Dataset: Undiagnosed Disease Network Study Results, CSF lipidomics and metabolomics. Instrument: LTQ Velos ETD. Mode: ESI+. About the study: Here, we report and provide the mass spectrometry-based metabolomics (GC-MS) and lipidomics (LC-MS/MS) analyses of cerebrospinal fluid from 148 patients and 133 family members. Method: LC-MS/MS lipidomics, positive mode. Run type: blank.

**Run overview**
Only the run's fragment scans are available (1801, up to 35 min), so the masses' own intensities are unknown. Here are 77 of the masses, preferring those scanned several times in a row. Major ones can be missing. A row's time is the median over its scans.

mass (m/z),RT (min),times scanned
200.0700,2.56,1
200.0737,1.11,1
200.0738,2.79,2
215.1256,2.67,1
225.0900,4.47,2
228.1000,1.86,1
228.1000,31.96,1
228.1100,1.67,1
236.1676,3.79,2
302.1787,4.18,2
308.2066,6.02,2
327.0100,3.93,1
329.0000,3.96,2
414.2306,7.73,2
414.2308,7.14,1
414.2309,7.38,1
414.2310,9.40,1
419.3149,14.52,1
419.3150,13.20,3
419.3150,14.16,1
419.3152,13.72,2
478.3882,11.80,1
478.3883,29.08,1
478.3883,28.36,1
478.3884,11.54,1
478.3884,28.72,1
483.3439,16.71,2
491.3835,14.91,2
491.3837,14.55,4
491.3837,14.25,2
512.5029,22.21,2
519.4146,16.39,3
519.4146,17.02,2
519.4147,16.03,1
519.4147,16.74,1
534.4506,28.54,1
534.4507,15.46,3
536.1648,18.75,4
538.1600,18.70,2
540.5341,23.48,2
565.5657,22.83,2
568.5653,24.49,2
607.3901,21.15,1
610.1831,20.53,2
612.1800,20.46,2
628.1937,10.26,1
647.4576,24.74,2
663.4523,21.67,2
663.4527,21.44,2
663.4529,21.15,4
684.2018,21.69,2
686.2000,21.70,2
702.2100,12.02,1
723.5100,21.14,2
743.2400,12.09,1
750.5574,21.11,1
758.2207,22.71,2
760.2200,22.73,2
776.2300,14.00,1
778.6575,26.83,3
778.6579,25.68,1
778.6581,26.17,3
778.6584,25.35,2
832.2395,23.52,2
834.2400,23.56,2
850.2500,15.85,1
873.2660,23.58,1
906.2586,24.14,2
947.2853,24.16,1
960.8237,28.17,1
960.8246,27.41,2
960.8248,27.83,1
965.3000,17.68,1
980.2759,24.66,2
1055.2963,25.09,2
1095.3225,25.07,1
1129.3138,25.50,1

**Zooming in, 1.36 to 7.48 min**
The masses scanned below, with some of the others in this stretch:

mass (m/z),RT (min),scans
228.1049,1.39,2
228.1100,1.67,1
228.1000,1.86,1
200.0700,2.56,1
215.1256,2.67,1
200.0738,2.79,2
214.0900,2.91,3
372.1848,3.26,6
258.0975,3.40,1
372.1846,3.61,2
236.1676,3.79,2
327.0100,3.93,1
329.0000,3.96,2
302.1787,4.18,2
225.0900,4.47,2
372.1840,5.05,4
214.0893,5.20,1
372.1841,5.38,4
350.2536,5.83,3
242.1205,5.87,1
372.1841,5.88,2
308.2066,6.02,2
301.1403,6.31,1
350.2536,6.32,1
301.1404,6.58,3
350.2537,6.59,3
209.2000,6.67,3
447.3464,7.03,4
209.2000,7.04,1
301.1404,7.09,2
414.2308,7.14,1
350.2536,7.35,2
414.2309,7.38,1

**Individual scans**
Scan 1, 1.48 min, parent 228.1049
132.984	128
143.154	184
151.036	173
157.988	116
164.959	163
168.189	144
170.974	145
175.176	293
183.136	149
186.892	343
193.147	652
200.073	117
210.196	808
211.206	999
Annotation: Precursor loses C2H4 to 200.073. Formula: undetermined. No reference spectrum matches.

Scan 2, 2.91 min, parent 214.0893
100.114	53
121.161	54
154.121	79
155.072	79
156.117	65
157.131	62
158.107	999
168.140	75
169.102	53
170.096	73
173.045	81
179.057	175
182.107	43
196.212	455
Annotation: By mass alone: 100.114 C6H14N+. Formula: undetermined. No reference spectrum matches.

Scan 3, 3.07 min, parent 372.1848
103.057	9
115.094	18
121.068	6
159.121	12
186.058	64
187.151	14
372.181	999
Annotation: Ranked ion formulas (unconfirmed): C18H30NO5S+ 0.52. The first would be C18H29NO5S as [M+H]+. Assuming C18H30NO5S+: assigned ions: 187.151 C11H23S+, 186.058 C8H12NO2S+, 159.121 C9H19S+, 121.068 C5H13OS+, 103.057 C5H11S+. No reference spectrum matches.

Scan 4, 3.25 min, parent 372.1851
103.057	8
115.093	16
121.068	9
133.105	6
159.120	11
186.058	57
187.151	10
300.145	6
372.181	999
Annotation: Ranked ion formulas (unconfirmed): C18H30NO5S+ 0.33. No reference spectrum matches.

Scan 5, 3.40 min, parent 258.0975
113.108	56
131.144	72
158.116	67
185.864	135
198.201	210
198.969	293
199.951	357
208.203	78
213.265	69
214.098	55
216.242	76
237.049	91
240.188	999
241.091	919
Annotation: Formula: undetermined. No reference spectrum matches.

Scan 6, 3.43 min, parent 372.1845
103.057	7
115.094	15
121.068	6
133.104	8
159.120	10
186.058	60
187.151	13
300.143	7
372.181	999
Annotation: Ranked ion formulas (unconfirmed): C18H30NO5S+ 0.52. The first would be C18H29NO5S as [M+H]+. Assuming C18H30NO5S+: assigned ions: 300.143 C18H22NOS+, 187.151 C11H23S+, 186.058 C8H12NO2S+, 159.120 C9H19S+, 133.104 C7H17S+, 121.068 C5H13OS+, 103.057 C5H11S+. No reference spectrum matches.

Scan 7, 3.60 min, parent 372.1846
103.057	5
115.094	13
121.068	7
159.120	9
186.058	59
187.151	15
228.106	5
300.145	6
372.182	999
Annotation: Ranked ion formulas (unconfirmed): C18H30NO5S+ 0.45. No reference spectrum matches.

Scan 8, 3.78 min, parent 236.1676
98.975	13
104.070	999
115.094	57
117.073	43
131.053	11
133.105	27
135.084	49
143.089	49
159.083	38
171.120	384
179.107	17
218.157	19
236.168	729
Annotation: Ranked ion formulas (unconfirmed): C11H26NO2S+ 0.80. The first would be C11H25NO2S as [M+H]+. Assuming C11H26NO2S+: fragment formulas: 171.120 C10H19S+, 143.089 C8H15S+, 135.084 C6H15OS+, 117.073 C6H13S+, 104.070 C4H10NO2+. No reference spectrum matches.

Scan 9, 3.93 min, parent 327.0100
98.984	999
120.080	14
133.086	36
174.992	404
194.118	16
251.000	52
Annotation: Ion formula probably C9H19Cl3O4P+. (p = 0.80).
Structure candidates for C9H18Cl3O4P [M+H]+, most likely first: Tris(2-chloropropyl) phosphate, CC(Cl)COP(=O)(OCC(C)Cl)OCC(C)Cl 0.39; Tris(1-chloro-2-propyl)phosphate, CC(CCl)OP(=O)(OC(C)CCl)OC(C)CCl 0.17; bis(1-chloropropan-2-yl) 2-chloropropyl phosphate, CC(Cl)COP(=O)(OC(C)CCl)OC(C)CCl 0.06; 1-chloropropan-2-yl bis(2-chloropropyl) phosphate, CC(Cl)COP(=O)(OCC(C)Cl)OC(C)CCl 0.04; Tris(3-chloropropyl) phosphate, O=P(OCCCCl)(OCCCCl)OCCCCl 0.04; none of these 0.30

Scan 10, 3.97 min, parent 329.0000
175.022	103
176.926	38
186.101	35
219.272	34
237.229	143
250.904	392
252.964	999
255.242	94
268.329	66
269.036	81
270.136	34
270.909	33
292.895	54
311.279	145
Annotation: C10H14KN2O4S2+; most likely C10H14N2O4S2 as [M+K]+. No structure assigned. A better scan would help confirm this. (p = 0.93).
Fragment ions: 269.036 C9H14KN2O3S+ (loss of COS); 175.022 C10H7OS+

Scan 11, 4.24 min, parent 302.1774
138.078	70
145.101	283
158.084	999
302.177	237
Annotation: C16H21FN5+; most likely C16H20FN5 as [M+H]+. No structure assigned. (p = 0.71).
Structure candidates for C16H20FN5 [M+H]+, most likely first: Indaziflam, Cc1ccc2c(c1)C(Nc1nc(N)nc(C(C)F)n1)C(C)C2 0.31; none of these 0.69
Fragment ions: 302.177 C16H21FN5+ (precursor); 158.084 C5H9FN5+; 145.101 C11H13+; 138.078 C5H8N5+

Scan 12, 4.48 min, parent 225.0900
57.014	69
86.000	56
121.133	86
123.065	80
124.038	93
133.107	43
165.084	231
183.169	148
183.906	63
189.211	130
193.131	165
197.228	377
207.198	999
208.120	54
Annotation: Ion formula C15H13O2+; adduct and structure open. A better scan would help confirm this. Some main peaks are unassigned, so the spectrum may be mixed.

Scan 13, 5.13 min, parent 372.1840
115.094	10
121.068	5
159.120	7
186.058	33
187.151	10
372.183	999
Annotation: Ranked ion formulas (unconfirmed): C18H30NO5S+ 0.37. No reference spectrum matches.

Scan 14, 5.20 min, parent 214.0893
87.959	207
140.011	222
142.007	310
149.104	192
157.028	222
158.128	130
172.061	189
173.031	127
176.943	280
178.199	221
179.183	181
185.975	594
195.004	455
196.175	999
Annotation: Formula: undetermined. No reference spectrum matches.

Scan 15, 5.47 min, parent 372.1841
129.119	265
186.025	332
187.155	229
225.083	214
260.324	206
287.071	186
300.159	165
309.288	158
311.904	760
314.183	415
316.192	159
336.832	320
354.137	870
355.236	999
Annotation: Formula: undetermined. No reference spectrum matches.

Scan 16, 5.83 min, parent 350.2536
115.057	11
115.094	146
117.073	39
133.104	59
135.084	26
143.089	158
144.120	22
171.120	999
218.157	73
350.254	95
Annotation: Ranked ion formulas (unconfirmed): C21H36NOS+ 0.36. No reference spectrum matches.

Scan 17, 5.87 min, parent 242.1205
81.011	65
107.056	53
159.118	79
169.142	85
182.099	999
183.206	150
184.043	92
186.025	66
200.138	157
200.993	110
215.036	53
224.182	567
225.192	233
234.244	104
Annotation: Precursor loses C2H4O2 to 182.099. By mass alone: 159.118 C12H15+. Formula: undetermined. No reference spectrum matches.

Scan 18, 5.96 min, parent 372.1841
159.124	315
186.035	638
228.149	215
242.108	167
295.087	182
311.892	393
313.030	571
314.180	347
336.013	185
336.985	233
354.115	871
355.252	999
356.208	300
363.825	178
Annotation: By mass alone: 159.124 C6H15N4O+. Formula: undetermined. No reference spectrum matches.

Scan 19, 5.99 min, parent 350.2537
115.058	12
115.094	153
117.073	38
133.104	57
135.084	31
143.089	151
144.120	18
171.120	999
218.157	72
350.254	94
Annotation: Ranked ion formulas (unconfirmed): C21H36NOS+ 0.33. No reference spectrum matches.

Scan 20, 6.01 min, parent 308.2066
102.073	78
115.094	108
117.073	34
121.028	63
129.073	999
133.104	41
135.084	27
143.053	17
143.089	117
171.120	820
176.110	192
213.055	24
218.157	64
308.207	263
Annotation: Ranked ion formulas (unconfirmed): C18H30NOS+ 0.18. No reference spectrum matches.

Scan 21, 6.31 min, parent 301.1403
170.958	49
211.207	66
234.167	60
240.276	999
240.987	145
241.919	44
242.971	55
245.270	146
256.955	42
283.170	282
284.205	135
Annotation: Ion formula C16H22NaO4+; adduct and structure open. Another ion of the same compound would help confirm this.

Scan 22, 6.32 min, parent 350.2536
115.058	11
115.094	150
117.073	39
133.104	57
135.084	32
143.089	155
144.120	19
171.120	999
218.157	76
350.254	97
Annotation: Ranked ion formulas (unconfirmed): C21H36NOS+ 0.31. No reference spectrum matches.

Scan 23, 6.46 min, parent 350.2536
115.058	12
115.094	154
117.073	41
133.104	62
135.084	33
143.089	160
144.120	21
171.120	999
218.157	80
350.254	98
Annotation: Ranked ion formulas (unconfirmed): C21H36NOS+ 0.35. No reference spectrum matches.

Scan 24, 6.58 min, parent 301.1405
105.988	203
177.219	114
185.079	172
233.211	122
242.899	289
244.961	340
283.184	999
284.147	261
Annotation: Ion formula C16H22NaO4+; adduct and structure open. Another ion of the same compound would help confirm this.

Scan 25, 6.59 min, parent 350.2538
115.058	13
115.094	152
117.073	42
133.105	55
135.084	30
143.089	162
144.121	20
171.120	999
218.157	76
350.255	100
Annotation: Ranked ion formulas (unconfirmed): C21H36NOS+ 0.26. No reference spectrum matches.

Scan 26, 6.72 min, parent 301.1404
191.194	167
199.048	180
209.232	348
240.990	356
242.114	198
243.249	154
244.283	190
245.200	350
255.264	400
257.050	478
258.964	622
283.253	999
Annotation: Ion formula C16H22NaO4+; adduct and structure open. Another ion of the same compound would help confirm this.

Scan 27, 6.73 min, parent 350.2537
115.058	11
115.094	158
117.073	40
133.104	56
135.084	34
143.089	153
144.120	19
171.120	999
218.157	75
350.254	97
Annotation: Ranked ion formulas (unconfirmed): C21H36NOS+ 0.34. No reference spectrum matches.

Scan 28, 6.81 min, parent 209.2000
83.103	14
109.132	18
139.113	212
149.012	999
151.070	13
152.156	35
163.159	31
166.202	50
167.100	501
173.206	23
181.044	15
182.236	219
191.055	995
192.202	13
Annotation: Likely siloxane background ion. A better scan would help confirm this. (p = 0.93)

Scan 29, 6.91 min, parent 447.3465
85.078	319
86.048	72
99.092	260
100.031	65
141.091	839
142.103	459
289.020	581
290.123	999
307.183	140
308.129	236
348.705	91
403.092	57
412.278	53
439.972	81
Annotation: Ion formula probably C28H47O4+. Some main peaks are unassigned, so the spectrum may be mixed.

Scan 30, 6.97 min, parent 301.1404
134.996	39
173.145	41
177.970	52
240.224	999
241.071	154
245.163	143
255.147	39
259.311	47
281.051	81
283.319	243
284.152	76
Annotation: Ion formula C16H22NaO4+; adduct and structure open. Another ion of the same compound would help confirm this.

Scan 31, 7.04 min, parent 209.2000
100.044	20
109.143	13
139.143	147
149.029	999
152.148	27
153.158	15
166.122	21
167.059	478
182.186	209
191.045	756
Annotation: Likely siloxane background ion. A better scan would help confirm this. (p = 0.93)

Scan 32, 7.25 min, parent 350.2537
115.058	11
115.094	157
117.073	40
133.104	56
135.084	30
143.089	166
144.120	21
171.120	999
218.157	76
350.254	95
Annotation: Ranked ion formulas (unconfirmed): C21H36NOS+ 0.34. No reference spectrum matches.

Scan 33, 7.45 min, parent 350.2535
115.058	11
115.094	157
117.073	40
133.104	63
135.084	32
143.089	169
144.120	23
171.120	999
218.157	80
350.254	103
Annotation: Ranked ion formulas (unconfirmed): C21H36NOS+ 0.36. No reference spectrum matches.

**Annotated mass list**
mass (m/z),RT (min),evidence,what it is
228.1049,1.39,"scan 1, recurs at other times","unlabelled (perhaps background, or a peak's tail)"
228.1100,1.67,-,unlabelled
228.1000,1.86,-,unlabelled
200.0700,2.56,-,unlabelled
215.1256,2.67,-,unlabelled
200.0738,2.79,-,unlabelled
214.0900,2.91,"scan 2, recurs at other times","unlabelled (perhaps background, or a peak's tail)"
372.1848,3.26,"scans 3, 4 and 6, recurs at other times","unlabelled (perhaps background, or a peak's tail)"
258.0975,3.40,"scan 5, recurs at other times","unlabelled (perhaps background, or a peak's tail)"
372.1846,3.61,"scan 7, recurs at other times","unlabelled (perhaps background, or a peak's tail)"
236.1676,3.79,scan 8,unlabelled
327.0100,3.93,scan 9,tentatively C9H19Cl3O4P+
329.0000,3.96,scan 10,probably C10H14N2O4S2 [M+K]+
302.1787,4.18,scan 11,probably C16H20FN5 [M+H]+
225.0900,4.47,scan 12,probably C15H13O2+ (the spectrum may be mixed)
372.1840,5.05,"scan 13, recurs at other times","unlabelled (perhaps background, or a peak's tail)"
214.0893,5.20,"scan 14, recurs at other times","unlabelled (perhaps background, or a peak's tail)"
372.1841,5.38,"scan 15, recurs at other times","unlabelled (perhaps background, or a peak's tail)"
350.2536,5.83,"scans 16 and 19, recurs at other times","unlabelled (perhaps background, or a peak's tail)"
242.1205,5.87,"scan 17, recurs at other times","unlabelled (perhaps background, or a peak's tail)"
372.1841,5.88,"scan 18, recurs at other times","unlabelled (perhaps background, or a peak's tail)"
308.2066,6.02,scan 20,unlabelled
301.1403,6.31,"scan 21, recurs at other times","probably C16H22NaO4+ (perhaps background, or a peak's tail)"
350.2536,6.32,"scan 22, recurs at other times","unlabelled (perhaps background, or a peak's tail)"
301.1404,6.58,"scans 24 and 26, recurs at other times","probably C16H22NaO4+ (perhaps background, or a peak's tail)"
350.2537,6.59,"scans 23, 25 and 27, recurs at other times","unlabelled (perhaps background, or a peak's tail)"
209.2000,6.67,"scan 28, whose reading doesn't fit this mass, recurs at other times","unlabelled (perhaps background, or a peak's tail)"
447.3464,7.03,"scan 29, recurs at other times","tentatively C28H47O4+ (the spectrum may be mixed) (perhaps background, or a peak's tail)"
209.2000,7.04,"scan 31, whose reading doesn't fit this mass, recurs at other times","unlabelled (perhaps background, or a peak's tail)"
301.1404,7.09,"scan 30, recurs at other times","probably C16H22NaO4+ (perhaps background, or a peak's tail)"
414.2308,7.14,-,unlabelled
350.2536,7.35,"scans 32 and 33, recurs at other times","unlabelled (perhaps background, or a peak's tail)"
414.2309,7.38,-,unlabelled